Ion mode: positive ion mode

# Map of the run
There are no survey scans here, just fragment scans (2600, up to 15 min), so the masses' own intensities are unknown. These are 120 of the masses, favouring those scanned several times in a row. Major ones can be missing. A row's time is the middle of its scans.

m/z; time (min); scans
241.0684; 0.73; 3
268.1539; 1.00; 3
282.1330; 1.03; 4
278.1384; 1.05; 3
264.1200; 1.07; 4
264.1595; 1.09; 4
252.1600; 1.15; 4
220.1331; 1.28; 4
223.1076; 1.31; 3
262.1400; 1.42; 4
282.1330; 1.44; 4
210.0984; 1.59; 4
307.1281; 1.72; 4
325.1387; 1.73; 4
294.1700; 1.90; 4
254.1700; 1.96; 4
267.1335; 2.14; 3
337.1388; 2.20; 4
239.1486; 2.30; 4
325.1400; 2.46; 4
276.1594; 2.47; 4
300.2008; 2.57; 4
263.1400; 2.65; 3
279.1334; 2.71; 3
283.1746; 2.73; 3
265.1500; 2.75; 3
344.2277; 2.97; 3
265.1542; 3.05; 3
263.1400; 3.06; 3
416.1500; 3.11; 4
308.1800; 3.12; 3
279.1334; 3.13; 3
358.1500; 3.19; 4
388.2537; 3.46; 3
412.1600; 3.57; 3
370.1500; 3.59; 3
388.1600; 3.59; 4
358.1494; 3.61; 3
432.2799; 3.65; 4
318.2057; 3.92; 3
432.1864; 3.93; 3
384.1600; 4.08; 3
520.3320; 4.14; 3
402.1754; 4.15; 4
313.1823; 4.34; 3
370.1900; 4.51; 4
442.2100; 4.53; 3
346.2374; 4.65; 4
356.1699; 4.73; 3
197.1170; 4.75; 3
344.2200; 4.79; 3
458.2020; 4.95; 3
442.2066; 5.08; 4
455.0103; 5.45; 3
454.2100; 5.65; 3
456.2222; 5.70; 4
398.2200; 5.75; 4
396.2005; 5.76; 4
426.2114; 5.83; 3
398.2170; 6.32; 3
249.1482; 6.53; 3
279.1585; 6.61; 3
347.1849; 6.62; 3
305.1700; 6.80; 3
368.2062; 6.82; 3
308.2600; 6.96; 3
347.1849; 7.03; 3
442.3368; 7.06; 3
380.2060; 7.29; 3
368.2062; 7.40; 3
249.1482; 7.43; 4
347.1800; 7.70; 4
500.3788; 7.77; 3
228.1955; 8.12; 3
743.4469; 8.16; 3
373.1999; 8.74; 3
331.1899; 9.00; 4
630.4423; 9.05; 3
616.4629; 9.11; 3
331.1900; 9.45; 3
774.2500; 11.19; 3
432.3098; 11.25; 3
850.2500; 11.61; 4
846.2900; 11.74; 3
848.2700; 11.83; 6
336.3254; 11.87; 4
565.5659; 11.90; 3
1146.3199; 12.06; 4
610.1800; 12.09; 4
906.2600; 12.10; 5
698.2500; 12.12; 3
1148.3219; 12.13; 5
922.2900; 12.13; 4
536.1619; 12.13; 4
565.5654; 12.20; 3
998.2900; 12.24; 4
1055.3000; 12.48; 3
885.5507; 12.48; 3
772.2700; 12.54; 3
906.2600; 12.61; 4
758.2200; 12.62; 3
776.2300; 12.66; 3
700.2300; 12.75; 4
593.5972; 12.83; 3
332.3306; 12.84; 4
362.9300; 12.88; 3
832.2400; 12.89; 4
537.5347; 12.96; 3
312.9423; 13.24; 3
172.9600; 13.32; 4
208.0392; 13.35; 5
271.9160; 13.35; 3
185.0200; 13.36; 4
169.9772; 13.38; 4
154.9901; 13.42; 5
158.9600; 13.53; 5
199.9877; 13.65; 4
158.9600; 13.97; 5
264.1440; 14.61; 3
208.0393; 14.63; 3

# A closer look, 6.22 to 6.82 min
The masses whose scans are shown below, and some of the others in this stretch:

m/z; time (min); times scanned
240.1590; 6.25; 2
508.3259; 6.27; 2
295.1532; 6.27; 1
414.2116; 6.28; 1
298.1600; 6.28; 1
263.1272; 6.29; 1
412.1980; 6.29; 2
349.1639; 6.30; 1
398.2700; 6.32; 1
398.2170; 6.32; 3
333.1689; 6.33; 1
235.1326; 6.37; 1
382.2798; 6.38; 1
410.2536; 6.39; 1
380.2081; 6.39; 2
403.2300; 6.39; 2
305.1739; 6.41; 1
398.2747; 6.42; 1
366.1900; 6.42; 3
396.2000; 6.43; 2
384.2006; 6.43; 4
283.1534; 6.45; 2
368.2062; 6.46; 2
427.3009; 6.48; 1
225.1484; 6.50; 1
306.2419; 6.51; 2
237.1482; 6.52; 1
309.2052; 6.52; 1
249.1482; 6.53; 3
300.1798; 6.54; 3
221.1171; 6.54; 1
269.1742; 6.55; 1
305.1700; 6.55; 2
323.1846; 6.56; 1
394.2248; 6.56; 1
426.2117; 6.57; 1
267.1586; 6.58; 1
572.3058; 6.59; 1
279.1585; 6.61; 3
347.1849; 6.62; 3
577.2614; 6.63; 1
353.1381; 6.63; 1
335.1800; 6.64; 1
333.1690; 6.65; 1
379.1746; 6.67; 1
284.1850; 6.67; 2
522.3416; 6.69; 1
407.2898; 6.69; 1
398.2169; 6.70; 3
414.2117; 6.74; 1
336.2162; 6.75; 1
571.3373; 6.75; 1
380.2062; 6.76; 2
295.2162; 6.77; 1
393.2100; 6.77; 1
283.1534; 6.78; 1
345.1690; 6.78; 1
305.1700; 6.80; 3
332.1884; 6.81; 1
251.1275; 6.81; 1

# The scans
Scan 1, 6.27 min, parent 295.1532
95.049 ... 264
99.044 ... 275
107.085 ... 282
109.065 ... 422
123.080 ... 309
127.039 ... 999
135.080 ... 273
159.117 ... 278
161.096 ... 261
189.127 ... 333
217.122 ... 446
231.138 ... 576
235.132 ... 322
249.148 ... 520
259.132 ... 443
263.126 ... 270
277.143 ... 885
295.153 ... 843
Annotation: Likely formula C16H22O5 ([M+H]+, ion C16H23O5+). Confidence 0.87.
Assigned peaks: 95.049 C6H7O+ | 99.044 C5H7O2+ | 107.085 C8H11+ | 109.065 C7H9O+ | 123.080 C8H11O+ | 127.039 C6H7O3+ | 135.080 C9H11O+ | 159.117 C12H15+ | 161.096 C11H13O+ | 189.127 C13H17O+ | 217.122 C14H17O2+ | 231.138 C15H19O2+ | 235.132 C14H19O3+ | 249.148 C15H21O3+ | 259.132 C16H19O3+ | 277.143 C16H21O4+ | 295.153 C16H23O5+ (precursor)

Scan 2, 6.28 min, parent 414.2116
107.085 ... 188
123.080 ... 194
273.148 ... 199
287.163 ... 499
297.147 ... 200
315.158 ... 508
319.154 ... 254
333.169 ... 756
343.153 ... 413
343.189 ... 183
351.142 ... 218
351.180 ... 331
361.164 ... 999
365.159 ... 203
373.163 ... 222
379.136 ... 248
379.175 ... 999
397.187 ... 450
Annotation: Likely formula C20H28O8 ([M+NH4]+, ion C20H32NO8+). Confidence 0.99.
Assigned peaks: 107.085 C8H11+ | 123.080 C8H11O+ | 273.148 C17H21O3+ | 287.163 C18H23O3+ | 297.147 C19H21O3+ | 315.158 C19H23O4+ | 319.154 C18H23O5+ | 333.169 C19H25O5+ | 343.153 C20H23O5+ | 351.142 C18H23O7+ | 351.180 C19H27O6+ | 361.164 C20H25O6+ | 365.159 C19H25O7+ | 379.175 C20H27O7+

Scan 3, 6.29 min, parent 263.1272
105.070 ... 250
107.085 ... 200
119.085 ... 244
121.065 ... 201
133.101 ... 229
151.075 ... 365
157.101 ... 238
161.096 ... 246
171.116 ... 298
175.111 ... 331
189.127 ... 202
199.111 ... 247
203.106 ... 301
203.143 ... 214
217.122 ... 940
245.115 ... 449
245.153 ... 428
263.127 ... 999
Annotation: The ion is C15H19O4+. Confidence 1.00.
Assigned peaks: 105.070 C8H9+ | 107.085 C8H11+ | 119.085 C9H11+ | 121.065 C8H9O+ | 133.101 C10H13+ | 151.075 C9H11O2+ | 157.101 C12H13+ | 161.096 C11H13O+ | 171.116 C13H15+ | 175.111 C12H15O+ | 189.127 C13H17O+ | 199.111 C14H15O+ | 203.106 C13H15O2+ | 217.122 C14H17O2+ | 263.127 C15H19O4+ (precursor)

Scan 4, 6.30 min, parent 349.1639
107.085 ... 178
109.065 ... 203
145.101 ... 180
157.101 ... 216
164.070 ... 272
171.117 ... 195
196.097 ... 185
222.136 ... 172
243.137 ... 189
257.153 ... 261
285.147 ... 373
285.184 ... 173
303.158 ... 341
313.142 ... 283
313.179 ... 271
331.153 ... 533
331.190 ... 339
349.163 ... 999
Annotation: The ion is C19H25O6+. Confidence 1.00.
Assigned peaks: 107.085 C8H11+ | 109.065 C7H9O+ | 145.101 C11H13+ | 157.101 C12H13+ | 171.117 C13H15+ | 243.137 C16H19O2+ | 257.153 C17H21O2+ | 285.147 C18H21O3+ | 303.158 C18H23O4+ | 313.142 C19H21O4+ | 331.153 C19H23O5+ | 349.163 C19H25O6+ (precursor)

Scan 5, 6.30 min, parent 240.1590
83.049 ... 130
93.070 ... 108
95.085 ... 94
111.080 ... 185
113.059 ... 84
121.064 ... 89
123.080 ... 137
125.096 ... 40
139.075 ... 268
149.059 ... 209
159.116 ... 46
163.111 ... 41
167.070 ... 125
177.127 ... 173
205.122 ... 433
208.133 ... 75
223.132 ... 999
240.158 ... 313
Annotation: The ion is C13H22NO3+. Confidence 1.00.
Assigned peaks: 83.049 C5H7O+ | 93.070 C7H9+ | 95.085 C7H11+ | 111.080 C7H11O+ | 113.059 C6H9O2+ | 121.064 C8H9O+ | 123.080 C8H11O+ | 125.096 C8H13O+ | 139.075 C8H11O2+ | 159.116 C12H15+ | 163.111 C11H15O+ | 167.070 C9H11O3+ | 177.127 C12H17O+ | 205.122 C13H17O2+ | 208.133 C12H18NO2+ | 223.132 C13H19O3+ | 240.158 C13H22NO3+ (precursor)

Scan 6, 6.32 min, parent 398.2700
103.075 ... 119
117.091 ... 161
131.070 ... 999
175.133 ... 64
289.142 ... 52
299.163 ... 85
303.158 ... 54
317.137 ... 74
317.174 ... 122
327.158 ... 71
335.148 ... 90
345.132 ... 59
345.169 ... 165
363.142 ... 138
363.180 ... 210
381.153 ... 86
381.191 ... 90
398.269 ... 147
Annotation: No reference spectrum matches. Formula: undetermined. Low-mass fragments fit 131.070 C6H11O3+, 117.091 C6H13O2+, 103.075 C5H11O2+.

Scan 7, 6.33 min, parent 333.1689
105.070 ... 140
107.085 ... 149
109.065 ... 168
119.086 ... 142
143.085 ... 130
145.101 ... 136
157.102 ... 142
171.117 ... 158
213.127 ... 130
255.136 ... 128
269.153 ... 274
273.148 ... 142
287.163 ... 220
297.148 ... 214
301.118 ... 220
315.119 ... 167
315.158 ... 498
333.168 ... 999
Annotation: The ion is C19H25O5+. Confidence 1.00.
Assigned peaks: 105.070 C8H9+ | 107.085 C8H11+ | 109.065 C7H9O+ | 119.086 C9H11+ | 143.085 C11H11+ | 145.101 C11H13+ | 157.102 C12H13+ | 171.117 C13H15+ | 213.127 C15H17O+ | 269.153 C18H21O2+ | 273.148 C17H21O3+ | 287.163 C18H23O3+ | 297.148 C19H21O3+ | 315.158 C19H23O4+ | 333.168 C19H25O5+ (precursor)

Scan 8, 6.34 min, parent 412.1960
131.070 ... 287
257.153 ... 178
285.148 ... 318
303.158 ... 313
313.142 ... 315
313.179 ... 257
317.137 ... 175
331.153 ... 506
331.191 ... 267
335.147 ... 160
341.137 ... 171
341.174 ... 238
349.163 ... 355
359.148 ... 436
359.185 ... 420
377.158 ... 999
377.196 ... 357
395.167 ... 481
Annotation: Likely formula C20H26O8 ([M+NH4]+, ion C20H30NO8+). Confidence 0.95.
Assigned peaks: 131.070 C6H11O3+ | 257.153 C17H21O2+ | 285.148 C18H21O3+ | 303.158 C18H23O4+ | 313.142 C19H21O4+ | 317.137 C18H21O5+ | 331.153 C19H23O5+ | 341.137 C20H21O5+ | 349.163 C19H25O6+ | 359.148 C20H23O6+ | 377.158 C20H25O7+

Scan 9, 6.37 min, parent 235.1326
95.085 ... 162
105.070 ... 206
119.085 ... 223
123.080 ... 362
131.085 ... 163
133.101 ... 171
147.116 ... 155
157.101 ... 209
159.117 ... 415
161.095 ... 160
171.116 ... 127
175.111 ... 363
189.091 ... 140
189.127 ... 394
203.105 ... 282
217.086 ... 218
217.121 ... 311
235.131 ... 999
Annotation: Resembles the [M+H-H2O]+ spectrum of artemisinin (CC1CCC2C(C)C(=O)OC3OC4(C)CCC1C32OO4, m/z 265.1434); the precursor differs by -CH2O. (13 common, 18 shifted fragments) Ion formula C14H19O3+. Treat the relationship as a lead only.
Assigned peaks: 95.085 C7H11+ | 105.070 C8H9+ | 119.085 C9H11+ | 123.080 C8H11O+ | 131.085 C10H11+ | 133.101 C10H13+ | 147.116 C11H15+ | 157.101 C12H13+ | 159.117 C12H15+ | 161.095 C11H13O+ | 171.116 C13H15+ | 175.111 C12H15O+ | 189.091 C12H13O2+ | 189.127 C13H17O+ | 235.131 C14H19O3+ (precursor)

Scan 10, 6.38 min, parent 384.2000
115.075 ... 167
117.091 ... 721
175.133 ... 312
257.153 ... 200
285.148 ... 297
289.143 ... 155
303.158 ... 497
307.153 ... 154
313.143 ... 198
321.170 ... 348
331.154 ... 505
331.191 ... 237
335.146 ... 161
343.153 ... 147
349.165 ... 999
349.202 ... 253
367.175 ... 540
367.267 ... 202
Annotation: Likely formula C19H26O7 ([M+NH4]+, ion C19H30NO7+). Confidence 0.95.
Assigned peaks: 115.075 C6H11O2+ | 117.091 C6H13O2+ | 175.133 C9H19O3+ | 257.153 C17H21O2+ | 285.148 C18H21O3+ | 289.143 C17H21O4+ | 303.158 C18H23O4+ | 307.153 C17H23O5+ | 313.143 C19H21O4+ | 321.170 C18H25O5+ | 331.154 C19H23O5+ | 349.165 C19H25O6+ | 367.175 C19H27O7+

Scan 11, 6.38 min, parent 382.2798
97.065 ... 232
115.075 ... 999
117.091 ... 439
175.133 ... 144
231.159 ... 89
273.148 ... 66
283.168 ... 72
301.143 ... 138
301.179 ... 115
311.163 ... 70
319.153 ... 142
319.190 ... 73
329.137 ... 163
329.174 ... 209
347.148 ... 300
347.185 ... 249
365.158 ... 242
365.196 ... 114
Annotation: Likely formula C18H36O7 ([M+NH4]+, ion C18H40NO7+). Confidence 0.97.
Assigned peaks: 97.065 C6H9O+ | 115.075 C6H11O2+ | 117.091 C6H13O2+ | 175.133 C9H19O3+

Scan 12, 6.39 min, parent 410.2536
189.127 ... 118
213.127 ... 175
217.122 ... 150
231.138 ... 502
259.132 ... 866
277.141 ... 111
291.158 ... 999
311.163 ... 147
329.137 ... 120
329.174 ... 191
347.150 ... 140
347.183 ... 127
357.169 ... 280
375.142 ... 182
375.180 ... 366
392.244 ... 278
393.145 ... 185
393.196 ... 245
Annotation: Likely formula C22H32O6 ([M+NH4]+, ion C22H36NO6+).

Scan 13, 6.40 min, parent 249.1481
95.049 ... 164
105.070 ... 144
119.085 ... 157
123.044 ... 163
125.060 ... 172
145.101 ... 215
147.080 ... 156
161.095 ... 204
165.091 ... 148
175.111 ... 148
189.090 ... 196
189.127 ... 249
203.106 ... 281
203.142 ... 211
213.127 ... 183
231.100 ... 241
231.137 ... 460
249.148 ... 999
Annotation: Likely formula C15H20O3 ([M+H]+, ion C15H21O3+). Confidence 0.84.
Possible structures for C15H20O3 [M+H]+ (probability): 16% parthenolide, C=C1C(=O)OC2C1CCC(C)=CCCC1(C)OC21 | 6% CC1=CCCC2(C)OC2C(=O)C2C(C)=COC2C1 | 5% Glechomafuran, Cc1coc2c1CC1OC1(C)CCC1OC1(C)C2 | 4% CC1=CCC2=C(C)C(=O)OC2OCC(C)=CCC1 | 4% Cc1coc2c1CCC1(C)OC1CC1OC1(C)C2 | 65% not listed
Assigned peaks: 95.049 C6H7O+ | 105.070 C8H9+ | 119.085 C9H11+ | 123.044 C7H7O2+ | 125.060 C7H9O2+ | 145.101 C11H13+ | 147.080 C10H11O+ | 161.095 C11H13O+ | 165.091 C10H13O2+ | 175.111 C12H15O+ | 189.090 C12H13O2+ | 189.127 C13H17O+ | 203.106 C13H15O2+ | 203.142 C14H19O+ | 213.127 C15H17O+ | 231.137 C15H19O2+ | 249.148 C15H21O3+ (precursor)

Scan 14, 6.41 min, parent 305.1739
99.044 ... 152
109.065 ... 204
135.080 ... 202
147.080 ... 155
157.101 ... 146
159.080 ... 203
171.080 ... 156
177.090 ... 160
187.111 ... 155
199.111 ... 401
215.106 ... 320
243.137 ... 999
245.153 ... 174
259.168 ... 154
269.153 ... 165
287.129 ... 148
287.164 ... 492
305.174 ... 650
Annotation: The ion is C18H25O4+. Confidence 1.00.
Assigned peaks: 99.044 C5H7O2+ | 109.065 C7H9O+ | 135.080 C9H11O+ | 147.080 C10H11O+ | 157.101 C12H13+ | 159.080 C11H11O+ | 171.080 C12H11O+ | 177.090 C11H13O2+ | 187.111 C13H15O+ | 199.111 C14H15O+ | 215.106 C14H15O2+ | 243.137 C16H19O2+ | 245.153 C16H21O2+ | 269.153 C18H21O2+ | 287.164 C18H23O3+ | 305.174 C18H25O4+ (precursor)

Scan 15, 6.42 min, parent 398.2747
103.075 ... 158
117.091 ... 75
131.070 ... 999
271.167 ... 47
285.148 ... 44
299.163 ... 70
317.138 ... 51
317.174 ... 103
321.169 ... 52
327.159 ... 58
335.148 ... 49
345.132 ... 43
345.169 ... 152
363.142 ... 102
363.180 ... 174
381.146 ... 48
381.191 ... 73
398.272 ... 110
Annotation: Likely formula C18H36O8 ([M+NH4]+, ion C18H40NO8+). Confidence 0.87.
Possible structures for C18H36O8 [M+NH4]+ (probability): 13% CC(O)COC(C)COC(C)COC(C)COC(C)COC(C)C(=O)O (in silico) | 4% CC(O)COC(C)COC(C)COC(C)C(=O)OC(C)COC(C)CO | 83% not listed
Assigned peaks: 103.075 C5H11O2+ | 117.091 C6H13O2+ | 131.070 C6H11O3+ | 398.272 C18H40NO8+ (precursor)

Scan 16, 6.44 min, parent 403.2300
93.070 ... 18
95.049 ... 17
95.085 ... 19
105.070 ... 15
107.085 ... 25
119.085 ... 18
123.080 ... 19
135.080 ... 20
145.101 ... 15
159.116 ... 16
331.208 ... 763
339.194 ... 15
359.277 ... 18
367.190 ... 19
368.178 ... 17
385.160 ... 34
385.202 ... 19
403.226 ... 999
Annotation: Appears at about the same time as scan 15, and the two masses fit one molecule, C18H36O8, as [M+NH4]+ there and [M+Na]+ here. From this scan alone: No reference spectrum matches. Ranked ion formulas (unconfirmed): C24H35O3S+ 0.43.

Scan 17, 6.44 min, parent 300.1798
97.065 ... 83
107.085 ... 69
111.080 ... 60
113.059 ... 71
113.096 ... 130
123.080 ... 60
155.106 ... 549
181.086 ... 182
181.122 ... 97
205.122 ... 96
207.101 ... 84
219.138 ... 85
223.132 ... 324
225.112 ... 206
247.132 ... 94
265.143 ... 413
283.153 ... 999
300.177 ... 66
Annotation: Likely formula C15H22O5 ([M+NH4]+, ion C15H26NO5+). Confidence 0.99.
Assigned peaks: 97.065 C6H9O+ | 107.085 C8H11+ | 111.080 C7H11O+ | 113.059 C6H9O2+ | 113.096 C7H13O+ | 123.080 C8H11O+ | 155.106 C9H15O2+ | 181.086 C10H13O3+ | 181.122 C11H17O2+ | 205.122 C13H17O2+ | 207.101 C12H15O3+ | 219.138 C14H19O2+ | 223.132 C13H19O3+ | 225.112 C12H17O4+ | 247.132 C15H19O3+ | 265.143 C15H21O4+ | 283.153 C15H23O5+ | 300.177 C15H26NO5+ (precursor)

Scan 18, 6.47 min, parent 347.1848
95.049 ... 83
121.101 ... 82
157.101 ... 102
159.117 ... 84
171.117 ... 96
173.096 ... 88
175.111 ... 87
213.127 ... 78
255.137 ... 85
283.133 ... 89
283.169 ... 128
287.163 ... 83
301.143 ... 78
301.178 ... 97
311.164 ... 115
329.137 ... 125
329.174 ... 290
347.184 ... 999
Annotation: The ion is C20H27O5+. Confidence 1.00.
Assigned peaks: 95.049 C6H7O+ | 121.101 C9H13+ | 157.101 C12H13+ | 159.117 C12H15+ | 171.117 C13H15+ | 173.096 C12H13O+ | 175.111 C12H15O+ | 213.127 C15H17O+ | 255.137 C17H19O2+ | 283.133 C18H19O3+ | 283.169 C19H23O2+ | 287.163 C18H23O3+ | 301.143 C18H21O4+ | 301.178 C19H25O3+ | 311.164 C20H23O3+ | 329.174 C20H25O4+ | 347.184 C20H27O5+ (precursor)

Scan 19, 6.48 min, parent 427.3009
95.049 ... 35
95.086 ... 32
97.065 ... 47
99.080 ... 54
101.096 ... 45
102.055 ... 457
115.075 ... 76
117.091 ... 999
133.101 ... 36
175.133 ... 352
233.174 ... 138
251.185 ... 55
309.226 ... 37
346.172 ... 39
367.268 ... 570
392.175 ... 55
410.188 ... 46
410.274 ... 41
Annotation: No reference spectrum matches. Ranked ion formulas (unconfirmed): C19H43N2O8+ 0.21. Low-mass fragments fit 117.091 C6H13O2+, 115.075 C6H11O2+, 102.055 C4H8NO2+, 99.080 C6H11O+.

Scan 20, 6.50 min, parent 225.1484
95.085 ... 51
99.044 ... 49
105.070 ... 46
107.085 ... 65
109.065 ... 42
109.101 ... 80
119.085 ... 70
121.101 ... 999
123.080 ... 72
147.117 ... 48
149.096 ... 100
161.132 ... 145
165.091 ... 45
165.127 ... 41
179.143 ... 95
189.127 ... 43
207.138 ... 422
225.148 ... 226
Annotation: Likely formula C13H20O3 ([M+H]+, ion C13H21O3+). Confidence 0.93.
Assigned peaks: 95.085 C7H11+ | 99.044 C5H7O2+ | 105.070 C8H9+ | 107.085 C8H11+ | 109.065 C7H9O+ | 109.101 C8H13+ | 119.085 C9H11+ | 121.101 C9H13+ | 123.080 C8H11O+ | 147.117 C11H15+ | 149.096 C10H13O+ | 161.132 C12H17+ | 165.091 C10H13O2+ | 165.127 C11H17O+ | 179.143 C12H19O+ | 189.127 C13H17O+ | 207.138 C13H19O2+ | 225.148 C13H21O3+ (precursor)

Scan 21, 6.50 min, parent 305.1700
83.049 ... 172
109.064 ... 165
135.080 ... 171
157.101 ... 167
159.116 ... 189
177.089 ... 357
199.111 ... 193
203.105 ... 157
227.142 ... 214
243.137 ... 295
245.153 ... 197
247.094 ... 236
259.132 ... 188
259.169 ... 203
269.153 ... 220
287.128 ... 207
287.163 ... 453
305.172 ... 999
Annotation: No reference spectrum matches. Formula: undetermined. Low-mass fragments fit 135.080 C9H11O+, 109.064 C7H9O+, 83.049 C5H7O+.

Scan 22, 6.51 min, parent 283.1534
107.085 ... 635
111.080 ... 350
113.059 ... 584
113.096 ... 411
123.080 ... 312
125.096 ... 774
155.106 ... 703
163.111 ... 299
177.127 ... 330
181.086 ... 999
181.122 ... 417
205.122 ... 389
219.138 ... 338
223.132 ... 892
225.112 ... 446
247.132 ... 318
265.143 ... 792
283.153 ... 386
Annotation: The ion is C15H23O5+. Confidence 1.00.
Assigned peaks: 107.085 C8H11+ | 111.080 C7H11O+ | 113.059 C6H9O2+ | 113.096 C7H13O+ | 123.080 C8H11O+ | 125.096 C8H13O+ | 155.106 C9H15O2+ | 163.111 C11H15O+ | 177.127 C12H17O+ | 181.086 C10H13O3+ | 181.122 C11H17O2+ | 205.122 C13H17O2+ | 219.138 C14H19O2+ | 223.132 C13H19O3+ | 225.112 C12H17O4+ | 247.132 C15H19O3+ | 265.143 C15H21O4+ | 283.153 C15H23O5+ (precursor)

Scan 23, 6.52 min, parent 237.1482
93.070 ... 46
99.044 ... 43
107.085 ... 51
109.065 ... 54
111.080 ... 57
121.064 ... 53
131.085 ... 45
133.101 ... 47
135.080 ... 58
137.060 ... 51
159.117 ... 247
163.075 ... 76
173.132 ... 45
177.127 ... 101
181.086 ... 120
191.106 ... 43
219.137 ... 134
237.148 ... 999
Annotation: Level 3: related to the [M+H]+ ion of parthenolide, C=C1C(=O)OC2C1CCC(C)=CCCC1(C)OC21, with -C (-12.0000 Da). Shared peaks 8, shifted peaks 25. So [M+H]+ of C14H20O3. The scaffold is a hypothesis.
Assigned peaks: 93.070 C7H9+ | 107.085 C8H11+ | 109.065 C7H9O+ | 111.080 C7H11O+ | 121.064 C8H9O+ | 131.085 C10H11+ | 133.101 C10H13+ | 135.080 C9H11O+ | 137.060 C8H9O2+ | 159.117 C12H15+ | 163.075 C10H11O2+ | 173.132 C13H17+ | 177.127 C12H17O+ | 191.106 C12H15O2+ | 219.137 C14H19O2+ | 237.148 C14H21O3+ (precursor)

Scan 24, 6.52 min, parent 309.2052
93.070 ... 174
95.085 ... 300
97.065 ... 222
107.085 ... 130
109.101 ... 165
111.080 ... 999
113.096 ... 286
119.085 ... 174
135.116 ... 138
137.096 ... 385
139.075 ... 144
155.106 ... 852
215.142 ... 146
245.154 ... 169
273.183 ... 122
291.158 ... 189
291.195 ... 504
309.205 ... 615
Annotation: The ion is C18H29O4+. Confidence 0.99.
Assigned peaks: 93.070 C7H9+ | 95.085 C7H11+ | 97.065 C6H9O+ | 107.085 C8H11+ | 109.101 C8H13+ | 111.080 C7H11O+ | 113.096 C7H13O+ | 119.085 C9H11+ | 135.116 C10H15+ | 137.096 C9H13O+ | 139.075 C8H11O2+ | 155.106 C9H15O2+ | 215.142 C15H19O+ | 245.154 C16H21O2+ | 291.195 C18H27O3+ | 309.205 C18H29O4+ (precursor)

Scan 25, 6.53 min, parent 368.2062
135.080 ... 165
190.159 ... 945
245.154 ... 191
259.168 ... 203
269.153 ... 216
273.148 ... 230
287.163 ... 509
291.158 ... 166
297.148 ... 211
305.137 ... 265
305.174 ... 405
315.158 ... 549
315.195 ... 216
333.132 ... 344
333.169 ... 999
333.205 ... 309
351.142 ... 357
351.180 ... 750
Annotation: The ion is C19H30NO6+. Confidence 1.00.
Assigned peaks: 135.080 C9H11O+ | 190.159 C13H20N+ | 245.154 C16H21O2+ | 259.168 C17H23O2+ | 269.153 C18H21O2+ | 273.148 C17H21O3+ | 287.163 C18H23O3+ | 291.158 C17H23O4+ | 297.148 C19H21O3+ | 305.137 C17H21O5+ | 305.174 C18H25O4+ | 315.158 C19H23O4+ | 333.169 C19H25O5+ | 351.180 C19H27O6+

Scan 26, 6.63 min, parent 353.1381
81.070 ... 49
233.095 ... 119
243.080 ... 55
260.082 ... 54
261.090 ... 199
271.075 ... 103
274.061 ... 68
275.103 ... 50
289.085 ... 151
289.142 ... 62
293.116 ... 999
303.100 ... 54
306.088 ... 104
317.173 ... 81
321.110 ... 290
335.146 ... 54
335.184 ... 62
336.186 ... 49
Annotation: The ion is C21H21O5+. Confidence 0.95.
Assigned peaks: 81.070 C6H9+ | 233.095 C17H13O+ | 243.080 C18H11O+ | 261.090 C18H13O2+ | 271.075 C19H11O2+ | 289.085 C19H13O3+ | 293.116 C19H17O3+ | 303.100 C20H15O3+ | 306.088 C19H14O4+• | 321.110 C20H17O4+

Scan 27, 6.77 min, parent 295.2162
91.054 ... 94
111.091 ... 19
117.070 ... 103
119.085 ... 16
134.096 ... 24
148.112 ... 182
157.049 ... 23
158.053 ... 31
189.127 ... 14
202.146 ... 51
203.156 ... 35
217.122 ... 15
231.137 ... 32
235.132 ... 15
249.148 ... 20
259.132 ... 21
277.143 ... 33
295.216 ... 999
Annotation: The ion is C20H27N2+. Confidence 0.99.
Assigned peaks: 91.054 C7H7+ | 111.091 C6H11N2+ | 117.070 C9H9+ | 119.085 C9H11+ | 134.096 C9H12N+ | 148.112 C10H14N+ | 202.146 C13H18N2+• | 295.216 C20H27N2+ (precursor)

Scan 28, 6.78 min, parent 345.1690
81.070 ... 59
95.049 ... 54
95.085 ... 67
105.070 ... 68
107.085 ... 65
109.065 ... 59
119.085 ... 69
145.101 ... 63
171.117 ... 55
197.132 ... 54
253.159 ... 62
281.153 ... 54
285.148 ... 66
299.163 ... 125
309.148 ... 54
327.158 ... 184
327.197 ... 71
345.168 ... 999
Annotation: The ion is C20H25O5+. Confidence 0.99.
Assigned peaks: 81.070 C6H9+ | 95.049 C6H7O+ | 95.085 C7H11+ | 105.070 C8H9+ | 107.085 C8H11+ | 109.065 C7H9O+ | 119.085 C9H11+ | 145.101 C11H13+ | 171.117 C13H15+ | 197.132 C15H17+ | 253.159 C18H21O+ | 281.153 C19H21O2+ | 285.148 C18H21O3+ | 299.163 C19H23O3+ | 309.148 C20H21O3+ | 327.158 C20H23O4+ | 345.168 C20H25O5+ (precursor)

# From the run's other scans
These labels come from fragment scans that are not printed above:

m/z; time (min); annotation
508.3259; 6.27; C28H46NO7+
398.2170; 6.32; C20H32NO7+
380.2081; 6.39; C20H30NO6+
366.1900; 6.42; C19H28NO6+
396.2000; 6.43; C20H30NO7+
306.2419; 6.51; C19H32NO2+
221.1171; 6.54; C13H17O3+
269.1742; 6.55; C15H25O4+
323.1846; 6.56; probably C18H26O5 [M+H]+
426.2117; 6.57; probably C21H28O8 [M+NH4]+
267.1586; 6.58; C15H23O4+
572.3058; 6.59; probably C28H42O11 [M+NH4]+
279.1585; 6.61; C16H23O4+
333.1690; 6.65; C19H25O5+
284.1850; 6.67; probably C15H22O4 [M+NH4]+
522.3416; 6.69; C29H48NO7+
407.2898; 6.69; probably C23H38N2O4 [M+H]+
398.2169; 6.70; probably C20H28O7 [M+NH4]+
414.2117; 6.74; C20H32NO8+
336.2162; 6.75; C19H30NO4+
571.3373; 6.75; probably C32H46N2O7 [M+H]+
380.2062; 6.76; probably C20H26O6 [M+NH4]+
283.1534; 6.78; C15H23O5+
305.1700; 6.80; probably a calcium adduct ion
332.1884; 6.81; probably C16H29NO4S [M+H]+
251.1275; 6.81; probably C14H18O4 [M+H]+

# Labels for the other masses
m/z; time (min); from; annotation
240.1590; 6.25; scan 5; C13H22NO3+
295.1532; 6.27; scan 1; probably C16H22O5 [M+H]+
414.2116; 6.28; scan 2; probably C20H28O8 [M+NH4]+
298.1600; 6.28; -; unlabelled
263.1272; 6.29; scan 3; C15H19O4+
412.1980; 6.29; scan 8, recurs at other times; probably C20H26O8 [M+NH4]+ (perhaps background, or a peak's tail)
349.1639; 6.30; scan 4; C19H25O6+
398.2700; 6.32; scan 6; unlabelled
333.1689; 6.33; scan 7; C19H25O5+
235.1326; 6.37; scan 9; C14H19O3+
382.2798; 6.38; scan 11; probably C18H36O7 [M+NH4]+
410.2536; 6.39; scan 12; probably C22H32O6 [M+NH4]+
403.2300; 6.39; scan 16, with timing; probably [M+Na]+ of the molecule that gives 398.2747 (C18H36O8)
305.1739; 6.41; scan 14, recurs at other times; C18H25O4+ (perhaps background, or a peak's tail)
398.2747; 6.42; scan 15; probably C18H36O8 [M+NH4]+
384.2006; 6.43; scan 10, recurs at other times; probably C19H26O7 [M+NH4]+ (perhaps background, or a peak's tail)
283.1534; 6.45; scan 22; C15H23O5+
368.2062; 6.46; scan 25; C19H30NO6+
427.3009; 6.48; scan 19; unlabelled
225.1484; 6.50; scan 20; probably C13H20O3 [M+H]+
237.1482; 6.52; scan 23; probably C14H20O3 [M+H]+
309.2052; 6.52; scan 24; C18H29O4+
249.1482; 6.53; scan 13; probably C15H20O3 [M+H]+
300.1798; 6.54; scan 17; probably C15H22O5 [M+NH4]+
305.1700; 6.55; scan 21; unlabelled
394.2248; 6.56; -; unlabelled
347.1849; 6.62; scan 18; C20H27O5+
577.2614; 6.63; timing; probably [M+Na]+ of the molecule that gives 572.3058 (C28H42O11)
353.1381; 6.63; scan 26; C21H21O5+
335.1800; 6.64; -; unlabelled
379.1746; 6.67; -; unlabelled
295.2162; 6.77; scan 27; C20H27N2+
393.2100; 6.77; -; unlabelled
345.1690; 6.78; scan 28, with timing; probably [M+H-2H2O]+ of the molecule that gives 398.2169 (C20H28O7)

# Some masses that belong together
- At 6.42 min, 2 masses probably come from one molecule, C18H36O8: 398.2747 [M+NH4]+ and 403.2300 [M+Na]+.
- At 6.59 min, 2 masses probably come from one molecule, C28H42O11: 572.3058 [M+NH4]+ and 577.2614 [M+Na]+.
- At 6.70 min, 2 masses probably come from one molecule, C20H28O7: 398.2169 [M+NH4]+ and 345.1690 [M+H-2H2O]+.